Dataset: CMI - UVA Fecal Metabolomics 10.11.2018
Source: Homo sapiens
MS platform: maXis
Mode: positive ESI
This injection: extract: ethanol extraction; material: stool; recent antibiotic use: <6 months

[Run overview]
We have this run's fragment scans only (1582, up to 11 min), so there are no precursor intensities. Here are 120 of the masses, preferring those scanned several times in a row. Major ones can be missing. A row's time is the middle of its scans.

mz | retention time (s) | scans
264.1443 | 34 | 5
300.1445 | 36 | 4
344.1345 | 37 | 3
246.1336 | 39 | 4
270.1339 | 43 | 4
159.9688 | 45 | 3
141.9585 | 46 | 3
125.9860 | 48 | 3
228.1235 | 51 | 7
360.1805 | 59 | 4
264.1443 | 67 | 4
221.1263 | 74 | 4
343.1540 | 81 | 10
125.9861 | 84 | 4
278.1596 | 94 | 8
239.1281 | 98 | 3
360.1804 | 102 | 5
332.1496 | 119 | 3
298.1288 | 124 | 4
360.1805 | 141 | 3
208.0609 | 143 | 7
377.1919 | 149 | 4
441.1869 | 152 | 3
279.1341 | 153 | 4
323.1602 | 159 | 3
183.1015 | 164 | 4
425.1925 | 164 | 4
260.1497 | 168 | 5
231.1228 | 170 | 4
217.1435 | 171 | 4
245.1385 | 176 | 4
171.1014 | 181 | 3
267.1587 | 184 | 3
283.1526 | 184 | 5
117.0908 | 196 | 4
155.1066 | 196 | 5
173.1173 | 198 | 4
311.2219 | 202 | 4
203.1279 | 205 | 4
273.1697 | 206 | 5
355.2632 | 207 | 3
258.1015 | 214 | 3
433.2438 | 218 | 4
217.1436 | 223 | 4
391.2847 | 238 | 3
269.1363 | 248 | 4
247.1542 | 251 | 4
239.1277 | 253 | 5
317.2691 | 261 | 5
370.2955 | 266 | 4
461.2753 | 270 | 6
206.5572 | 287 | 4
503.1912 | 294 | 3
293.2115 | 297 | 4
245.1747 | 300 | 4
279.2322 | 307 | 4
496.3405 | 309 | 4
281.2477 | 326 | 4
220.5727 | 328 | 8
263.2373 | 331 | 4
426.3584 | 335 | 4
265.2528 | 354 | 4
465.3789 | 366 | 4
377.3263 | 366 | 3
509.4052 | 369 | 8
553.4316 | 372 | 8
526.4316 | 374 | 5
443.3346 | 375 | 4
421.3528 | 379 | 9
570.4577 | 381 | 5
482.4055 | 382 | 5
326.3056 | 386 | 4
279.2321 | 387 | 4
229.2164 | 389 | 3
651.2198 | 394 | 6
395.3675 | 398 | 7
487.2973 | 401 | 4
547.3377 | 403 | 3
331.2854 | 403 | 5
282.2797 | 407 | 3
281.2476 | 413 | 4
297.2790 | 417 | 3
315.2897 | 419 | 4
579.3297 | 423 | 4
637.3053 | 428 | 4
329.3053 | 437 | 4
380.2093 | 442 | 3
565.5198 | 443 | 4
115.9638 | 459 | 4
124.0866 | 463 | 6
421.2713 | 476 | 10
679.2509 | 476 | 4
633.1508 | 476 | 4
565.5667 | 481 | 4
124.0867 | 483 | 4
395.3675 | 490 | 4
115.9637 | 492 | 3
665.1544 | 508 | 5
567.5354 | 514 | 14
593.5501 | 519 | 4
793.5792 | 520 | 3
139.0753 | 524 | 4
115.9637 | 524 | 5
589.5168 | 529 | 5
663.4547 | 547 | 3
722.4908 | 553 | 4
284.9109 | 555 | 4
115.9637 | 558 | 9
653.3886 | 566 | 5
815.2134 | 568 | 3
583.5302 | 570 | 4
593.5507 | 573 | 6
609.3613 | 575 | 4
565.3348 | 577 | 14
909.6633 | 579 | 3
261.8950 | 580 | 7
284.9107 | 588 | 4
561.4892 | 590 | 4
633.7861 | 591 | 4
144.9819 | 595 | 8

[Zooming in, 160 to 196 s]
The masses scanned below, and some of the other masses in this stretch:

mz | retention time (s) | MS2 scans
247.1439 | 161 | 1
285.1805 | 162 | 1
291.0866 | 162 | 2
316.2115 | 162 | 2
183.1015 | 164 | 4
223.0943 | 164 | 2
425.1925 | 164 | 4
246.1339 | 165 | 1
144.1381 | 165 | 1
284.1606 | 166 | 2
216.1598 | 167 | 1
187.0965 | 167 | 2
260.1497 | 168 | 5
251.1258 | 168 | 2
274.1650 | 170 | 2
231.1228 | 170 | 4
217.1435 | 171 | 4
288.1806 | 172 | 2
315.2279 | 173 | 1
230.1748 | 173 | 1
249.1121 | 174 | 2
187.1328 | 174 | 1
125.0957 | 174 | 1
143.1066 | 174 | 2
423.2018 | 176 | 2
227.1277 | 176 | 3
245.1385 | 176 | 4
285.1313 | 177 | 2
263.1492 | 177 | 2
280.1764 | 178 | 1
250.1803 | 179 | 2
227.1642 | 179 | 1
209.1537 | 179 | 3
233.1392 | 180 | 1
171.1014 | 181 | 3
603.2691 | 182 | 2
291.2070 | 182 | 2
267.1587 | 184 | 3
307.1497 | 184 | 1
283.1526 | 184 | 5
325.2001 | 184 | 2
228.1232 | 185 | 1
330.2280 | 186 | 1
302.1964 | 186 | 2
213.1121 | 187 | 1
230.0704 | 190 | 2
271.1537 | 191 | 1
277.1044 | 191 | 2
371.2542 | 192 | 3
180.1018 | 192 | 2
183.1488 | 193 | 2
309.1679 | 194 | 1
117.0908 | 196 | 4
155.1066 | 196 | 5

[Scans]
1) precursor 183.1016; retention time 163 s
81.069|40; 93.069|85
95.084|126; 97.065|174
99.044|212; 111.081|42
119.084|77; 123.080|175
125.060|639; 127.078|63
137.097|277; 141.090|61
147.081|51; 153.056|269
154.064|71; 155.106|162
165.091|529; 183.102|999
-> C10H15O3+; most likely C10H14O3 as [M+H]+. No structure assigned.
Peaks: m/z 183.102 C10H15O3+ precursor; m/z 165.091 C10H13O2+ loss of H2O; m/z 155.106 C9H15O2+ loss of CO; m/z 147.081 C10H11O+ loss of 2 H2O; m/z 141.090 C8H13O2+ loss of C2H2O; m/z 137.097 C9H13O+ loss of CH2O2; m/z 125.060 C7H9O2+ loss of C3H6O; m/z 123.080 C8H11O+ loss of C2H4O2; m/z 111.081 C7H11O+ loss of C3H4O2; m/z 99.044 C5H7O2+ loss of C5H8O; m/z 97.065 C6H9O+ loss of C4H6O2; m/z 95.084 C7H11+ loss of C3H4O3; m/z 93.069 C7H9+ loss of C3H6O3; m/z 81.069 C6H9+

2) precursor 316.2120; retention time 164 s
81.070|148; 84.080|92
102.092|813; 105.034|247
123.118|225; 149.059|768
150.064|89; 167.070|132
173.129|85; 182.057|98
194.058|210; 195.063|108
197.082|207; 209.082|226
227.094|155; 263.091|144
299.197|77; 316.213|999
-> Tentative composition C16H30NO5+. A better scan would help confirm this.
Peaks: m/z 316.213 C16H30NO5+ precursor; m/z 167.070 C9H11O3+; m/z 149.059 C9H9O2+; m/z 105.034 C7H5O+; m/z 102.092 C5H12NO+; m/z 84.080 C5H10N+; m/z 81.070 C6H9+
Ranked candidates: COC(=O)CCC(=O)OCCN1C(C)(C)CC(O)CC1(C)C as [M+H]+ 32%; CCCCCC(=O)CCC1C(O)CC(=O)C1CCC(=O)O as [M+NH4]+ 4%; C=C(CC(=O)OC)OOCCN1C(C)(C)CC(O)CC1(C)C as [M+H]+ 3%; COC(=O)CCC(=O)OCCN1C(C)(C)CCC(O)C1(C)C as [M+H]+ 3%; not listed 58%

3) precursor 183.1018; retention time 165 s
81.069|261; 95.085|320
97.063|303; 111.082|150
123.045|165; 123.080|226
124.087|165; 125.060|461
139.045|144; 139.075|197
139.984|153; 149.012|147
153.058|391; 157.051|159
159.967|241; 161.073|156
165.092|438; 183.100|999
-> The ion is C10H15O3+.

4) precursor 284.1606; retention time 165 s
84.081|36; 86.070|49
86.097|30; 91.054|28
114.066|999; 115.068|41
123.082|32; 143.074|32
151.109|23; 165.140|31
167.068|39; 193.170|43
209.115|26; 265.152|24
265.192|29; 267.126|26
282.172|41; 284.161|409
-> Tentative composition C13H22N3O4+. This ion alone may not settle the call.
Peaks: m/z 284.161 C13H22N3O4+ precursor; m/z 193.170 C12H21N2+ loss of CHNO4; m/z 114.066 C4H8N3O+; m/z 86.070 C3H8N3+

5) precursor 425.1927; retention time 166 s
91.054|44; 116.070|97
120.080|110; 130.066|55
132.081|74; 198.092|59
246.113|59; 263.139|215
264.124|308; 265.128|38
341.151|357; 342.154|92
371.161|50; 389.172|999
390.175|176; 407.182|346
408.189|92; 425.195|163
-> C20H29N2O8+; most likely C20H28N2O8 as [M+H]+. No structure assigned.

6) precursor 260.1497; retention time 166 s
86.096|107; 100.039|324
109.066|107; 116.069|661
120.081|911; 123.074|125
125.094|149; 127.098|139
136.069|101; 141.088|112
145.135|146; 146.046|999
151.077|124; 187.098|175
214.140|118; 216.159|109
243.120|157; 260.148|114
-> The ion is C12H22NO5+. A better scan would help confirm this.

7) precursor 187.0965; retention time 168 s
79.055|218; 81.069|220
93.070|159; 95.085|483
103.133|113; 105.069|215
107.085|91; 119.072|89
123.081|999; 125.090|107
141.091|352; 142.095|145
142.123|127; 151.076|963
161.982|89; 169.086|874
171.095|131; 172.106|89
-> C9H15O4+; most likely C9H14O4 as [M+H]+. No structure assigned.
Peaks: m/z 169.086 C9H13O3+ loss of H2O; m/z 151.076 C9H11O2+ loss of 2 H2O; m/z 141.091 C8H13O2+ loss of CH2O2; m/z 107.085 C8H11+ loss of CH4O4; m/z 105.069 C8H9+; m/z 95.085 C7H11+ loss of C2H4O4; m/z 93.070 C7H9+ loss of C2H6O4; m/z 81.069 C6H9+; m/z 79.055 C6H7+

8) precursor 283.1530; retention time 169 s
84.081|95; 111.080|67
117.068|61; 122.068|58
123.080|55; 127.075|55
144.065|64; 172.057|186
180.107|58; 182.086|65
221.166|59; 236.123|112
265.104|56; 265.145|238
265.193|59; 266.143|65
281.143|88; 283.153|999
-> By mass alone: 123.080 C8H11O+. Formula: undetermined. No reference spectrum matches.

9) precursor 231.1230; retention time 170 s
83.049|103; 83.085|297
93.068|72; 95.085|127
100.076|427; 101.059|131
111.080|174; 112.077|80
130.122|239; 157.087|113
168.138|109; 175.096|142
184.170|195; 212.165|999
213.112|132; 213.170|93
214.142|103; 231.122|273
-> Tentative composition C11H19O5+. A better scan would help confirm this.

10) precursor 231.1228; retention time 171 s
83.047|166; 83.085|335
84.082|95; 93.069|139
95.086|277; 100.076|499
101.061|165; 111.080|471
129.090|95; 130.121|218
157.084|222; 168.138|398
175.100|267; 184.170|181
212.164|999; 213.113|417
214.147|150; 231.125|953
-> Tentative composition C11H19O5+. A better scan would help confirm this.

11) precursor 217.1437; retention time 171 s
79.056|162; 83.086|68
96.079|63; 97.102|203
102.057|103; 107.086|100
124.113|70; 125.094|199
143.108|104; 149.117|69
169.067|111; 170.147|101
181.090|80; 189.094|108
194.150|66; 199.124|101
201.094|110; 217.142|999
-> Tentative composition C11H21O4+.

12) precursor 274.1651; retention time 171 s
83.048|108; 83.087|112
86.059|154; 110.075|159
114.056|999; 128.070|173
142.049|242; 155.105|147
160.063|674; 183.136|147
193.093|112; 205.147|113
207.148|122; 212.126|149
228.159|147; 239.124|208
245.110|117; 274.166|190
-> Tentative composition C13H24NO5+. A better scan would help confirm this.

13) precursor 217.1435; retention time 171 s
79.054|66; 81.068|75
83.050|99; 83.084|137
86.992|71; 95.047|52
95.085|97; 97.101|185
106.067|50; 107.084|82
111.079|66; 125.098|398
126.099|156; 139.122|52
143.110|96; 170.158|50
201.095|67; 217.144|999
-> The ion is C11H21O4+.

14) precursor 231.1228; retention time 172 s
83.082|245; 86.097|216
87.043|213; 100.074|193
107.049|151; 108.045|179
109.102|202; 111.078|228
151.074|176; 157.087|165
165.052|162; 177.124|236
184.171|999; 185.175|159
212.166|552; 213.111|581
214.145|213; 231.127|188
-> Mass differences fit H2O to 213.111. By mass alone: 86.097 C5H12N+. Possible markers: 86.097 (leucine or isoleucine immonium). Formula: undetermined. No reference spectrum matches.

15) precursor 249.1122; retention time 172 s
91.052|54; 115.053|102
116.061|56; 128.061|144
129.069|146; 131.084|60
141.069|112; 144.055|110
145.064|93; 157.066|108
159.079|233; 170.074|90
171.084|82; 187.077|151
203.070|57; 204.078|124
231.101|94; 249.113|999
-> The ion is C14H17O4+. A better scan would help confirm this.
Peaks: m/z 249.113 C14H17O4+ precursor; m/z 231.101 C14H15O3+ loss of H2O; m/z 204.078 C12H12O3+•; m/z 203.070 C12H11O3+ loss of C2H6O; m/z 145.064 C10H9O+; m/z 141.069 C11H9+; m/z 129.069 C10H9+; m/z 128.061 C10H8+•; m/z 115.053 C9H7+

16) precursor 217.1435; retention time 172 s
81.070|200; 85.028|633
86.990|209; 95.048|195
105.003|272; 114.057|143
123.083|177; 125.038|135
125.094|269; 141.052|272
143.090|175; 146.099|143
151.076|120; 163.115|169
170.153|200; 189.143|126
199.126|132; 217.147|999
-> By mass alone: 85.028 C4H5O2+, 81.070 C6H9+. Formula: undetermined. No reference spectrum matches.

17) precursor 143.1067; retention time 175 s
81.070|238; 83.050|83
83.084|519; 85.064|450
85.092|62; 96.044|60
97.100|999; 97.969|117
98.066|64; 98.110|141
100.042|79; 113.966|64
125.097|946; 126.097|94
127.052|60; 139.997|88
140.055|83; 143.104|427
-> The ion is C8H15O2+. A better scan would help confirm this.
Peaks: m/z 125.097 C8H13O+ loss of H2O; m/z 85.064 C5H9O+ loss of C3H6O; m/z 83.084 C6H11+ loss of C2H4O2; m/z 83.050 C5H7O+ loss of C3H8O; m/z 81.070 C6H9+ loss of C2H6O2
Ranked candidates for C8H14O2 [M+H]+: CCCC1CCCC(=O)O1 22%; gamma-Octanolactone, CCCCC1CCC(=O)O1 13%; Cyclohexylacetic acid, O=C(O)CC1CCCCC1 8%; not listed 57%

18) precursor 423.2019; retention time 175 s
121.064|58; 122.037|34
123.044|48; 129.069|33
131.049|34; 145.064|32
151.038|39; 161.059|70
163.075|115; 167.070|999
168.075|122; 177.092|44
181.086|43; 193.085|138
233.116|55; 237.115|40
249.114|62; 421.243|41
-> [M+H]+ of C22H30O8; best candidate, uncertain: 5,5'-Dimethoxysecoisolariciresinol, COc1cc(CC(CO)C(CO)Cc2cc(OC)c(O)c(OC)c2)cc(OC)c1O.
Peaks: m/z 233.116 C14H17O3+; m/z 193.085 C11H13O3+; m/z 181.086 C10H13O3+; m/z 167.070 C9H11O3+; m/z 163.075 C10H11O2+; m/z 161.059 C10H9O2+; m/z 123.044 C7H7O2+; m/z 121.064 C8H9O+
Ranked candidates for C22H30O8 [M+H]+: 5,5'-Dimethoxysecoisolariciresinol, COc1cc(CC(CO)C(CO)Cc2cc(OC)c(O)c(OC)c2)cc(OC)c1O 54%; COc1cc(CC(O)C(O)CC(O)CCc2cc(OC)c(O)c(OC)c2)ccc1O 4%; not listed 42%

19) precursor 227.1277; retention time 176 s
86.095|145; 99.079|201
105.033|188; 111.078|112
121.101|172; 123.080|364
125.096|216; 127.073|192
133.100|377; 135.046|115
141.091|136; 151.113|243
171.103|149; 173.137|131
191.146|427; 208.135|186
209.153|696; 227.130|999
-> By mass alone: 141.091 C8H13O2+, 125.096 C8H13O+, 123.080 C8H11O+, 121.101 C9H13+. Formula: undetermined. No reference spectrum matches.

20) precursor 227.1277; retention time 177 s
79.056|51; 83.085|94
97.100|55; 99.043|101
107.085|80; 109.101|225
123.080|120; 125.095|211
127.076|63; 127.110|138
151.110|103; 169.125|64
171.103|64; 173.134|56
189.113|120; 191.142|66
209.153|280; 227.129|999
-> Tentative composition C12H19O4+. A better scan would help confirm this.

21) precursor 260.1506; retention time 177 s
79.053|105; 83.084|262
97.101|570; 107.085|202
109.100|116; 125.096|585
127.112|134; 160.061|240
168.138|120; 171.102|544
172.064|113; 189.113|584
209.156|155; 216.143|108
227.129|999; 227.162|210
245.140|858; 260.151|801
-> By mass alone: 171.102 C9H15O3+, 168.138 C10H18NO+, 127.112 C8H15O+, 125.096 C8H13O+, 109.100 C8H13+, 107.085 C8H11+, 97.101 C7H13+, 79.053 C6H7+. Formula: undetermined. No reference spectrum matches.

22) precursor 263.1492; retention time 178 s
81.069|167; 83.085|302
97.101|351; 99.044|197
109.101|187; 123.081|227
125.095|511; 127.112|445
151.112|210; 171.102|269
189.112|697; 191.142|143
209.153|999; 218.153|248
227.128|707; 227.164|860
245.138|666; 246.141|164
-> C12H23O6+; most likely C12H22O6 as [M+H]+. No structure assigned.
Peaks: m/z 245.138 C12H21O5+ loss of H2O; m/z 227.128 C12H19O4+ loss of 2 H2O; m/z 189.112 C9H17O4+ loss of C3H6O2; m/z 171.102 C9H15O3+ loss of C3H8O3; m/z 151.112 C10H15O+; m/z 127.112 C8H15O+; m/z 125.095 C8H13O+; m/z 123.081 C8H11O+; m/z 109.101 C8H13+; m/z 99.044 C5H7O2+; m/z 97.101 C7H13+; m/z 83.085 C6H11+; m/z 81.069 C6H9+

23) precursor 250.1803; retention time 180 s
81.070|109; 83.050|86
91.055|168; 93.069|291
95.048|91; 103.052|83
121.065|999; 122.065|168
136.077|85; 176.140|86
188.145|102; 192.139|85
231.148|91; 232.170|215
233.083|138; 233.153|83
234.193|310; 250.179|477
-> C15H24NO2+; most likely C15H23NO2 as [M+H]+. No structure assigned.
Peaks: m/z 250.179 C15H24NO2+ precursor; m/z 233.153 C15H21O2+ loss of NH3; m/z 232.170 C15H22NO+ loss of H2O; m/z 121.065 C8H9O+; m/z 95.048 C6H7O+; m/z 93.069 C7H9+; m/z 91.055 C7H7+; m/z 81.070 C6H9+

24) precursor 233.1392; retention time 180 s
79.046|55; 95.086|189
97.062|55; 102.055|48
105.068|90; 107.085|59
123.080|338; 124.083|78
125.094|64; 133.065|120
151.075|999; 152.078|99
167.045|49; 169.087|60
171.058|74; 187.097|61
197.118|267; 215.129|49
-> C11H21O5+; most likely C11H20O5 as [M+H]+. No structure assigned. A better scan would help confirm this.
Peaks: m/z 151.075 C9H11O2+; m/z 133.065 C9H9O+; m/z 123.080 C8H11O+; m/z 107.085 C8H11+; m/z 95.086 C7H11+

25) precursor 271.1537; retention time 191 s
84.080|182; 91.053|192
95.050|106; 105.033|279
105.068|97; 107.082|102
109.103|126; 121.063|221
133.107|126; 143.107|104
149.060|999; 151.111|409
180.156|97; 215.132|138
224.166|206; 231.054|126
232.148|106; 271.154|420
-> By mass alone: 143.107 C8H15O2+, 107.082 C3H11N2O2+, 84.080 C5H10N+. Possible markers: 84.080 (lysine or pipecolate immonium). Formula: undetermined. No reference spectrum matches.

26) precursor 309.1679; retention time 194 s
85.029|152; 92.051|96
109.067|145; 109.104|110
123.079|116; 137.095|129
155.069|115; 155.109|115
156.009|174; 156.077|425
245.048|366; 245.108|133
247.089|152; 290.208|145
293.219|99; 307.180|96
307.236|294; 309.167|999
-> Tentative composition C15H26NaO5+. This ion alone may not settle the call.

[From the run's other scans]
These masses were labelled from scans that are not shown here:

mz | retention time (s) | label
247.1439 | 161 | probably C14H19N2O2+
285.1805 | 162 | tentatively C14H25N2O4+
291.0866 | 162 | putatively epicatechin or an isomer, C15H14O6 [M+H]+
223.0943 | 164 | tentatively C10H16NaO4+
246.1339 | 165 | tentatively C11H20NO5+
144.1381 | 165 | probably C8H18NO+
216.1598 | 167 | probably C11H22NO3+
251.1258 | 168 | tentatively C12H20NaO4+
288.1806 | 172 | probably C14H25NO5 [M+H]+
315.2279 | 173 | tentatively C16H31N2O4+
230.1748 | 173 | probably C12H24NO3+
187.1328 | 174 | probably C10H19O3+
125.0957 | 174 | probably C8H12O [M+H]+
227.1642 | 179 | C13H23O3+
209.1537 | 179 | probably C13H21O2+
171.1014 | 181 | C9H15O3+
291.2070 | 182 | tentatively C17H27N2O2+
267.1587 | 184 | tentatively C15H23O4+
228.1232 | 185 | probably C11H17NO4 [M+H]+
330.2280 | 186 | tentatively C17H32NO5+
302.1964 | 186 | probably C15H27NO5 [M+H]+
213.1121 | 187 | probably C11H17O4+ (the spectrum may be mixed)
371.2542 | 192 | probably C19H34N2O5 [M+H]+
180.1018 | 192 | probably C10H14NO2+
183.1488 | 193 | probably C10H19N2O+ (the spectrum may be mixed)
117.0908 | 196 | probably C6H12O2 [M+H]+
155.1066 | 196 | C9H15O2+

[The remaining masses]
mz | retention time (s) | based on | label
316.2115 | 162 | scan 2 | tentatively C16H30NO5+
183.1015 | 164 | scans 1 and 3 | probably C10H14O3 [M+H]+
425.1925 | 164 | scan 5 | probably C20H28N2O8 [M+H]+
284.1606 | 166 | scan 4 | tentatively C13H22N3O4+
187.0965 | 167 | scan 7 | probably C9H14O4 [M+H]+
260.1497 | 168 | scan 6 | probably C12H22NO5+
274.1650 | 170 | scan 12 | tentatively C13H24NO5+
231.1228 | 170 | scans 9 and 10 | tentatively C11H19O5+
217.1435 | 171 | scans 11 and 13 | tentatively C11H21O4+
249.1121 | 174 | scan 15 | probably C14H17O4+
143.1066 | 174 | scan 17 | probably C8H15O2+
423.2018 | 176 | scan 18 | tentatively 5,5'-Dimethoxysecoisolariciresinol, C22H30O8 [M+H]+
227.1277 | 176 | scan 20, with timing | probably [M+H-2H2O]+ of the molecule that gives 263.1492 (C12H22O6)
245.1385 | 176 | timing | probably [M+H-H2O]+ of the molecule that gives 263.1492 (C12H22O6)
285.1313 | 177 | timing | probably [M+Na]+ of the molecule that gives 263.1492 (C12H22O6)
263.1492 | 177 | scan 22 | probably C12H22O6 [M+H]+
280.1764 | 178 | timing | probably [M+NH4]+ of the molecule that gives 263.1492 (C12H22O6)
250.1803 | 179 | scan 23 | probably C15H23NO2 [M+H]+
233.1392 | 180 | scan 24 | probably C11H20O5 [M+H]+
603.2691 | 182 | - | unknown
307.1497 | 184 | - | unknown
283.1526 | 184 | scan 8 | unknown
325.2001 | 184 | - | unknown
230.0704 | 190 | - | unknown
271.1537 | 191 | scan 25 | unknown
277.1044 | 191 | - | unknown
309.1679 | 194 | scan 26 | tentatively C15H26NaO5+

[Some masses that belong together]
- At 177 s, 5 masses probably come from one molecule, C12H22O6: 263.1492 [M+H]+, 285.1313 [M+Na]+, 280.1764 [M+NH4]+, 245.1385 [M+H-H2O]+ and 227.1277 [M+H-2H2O]+.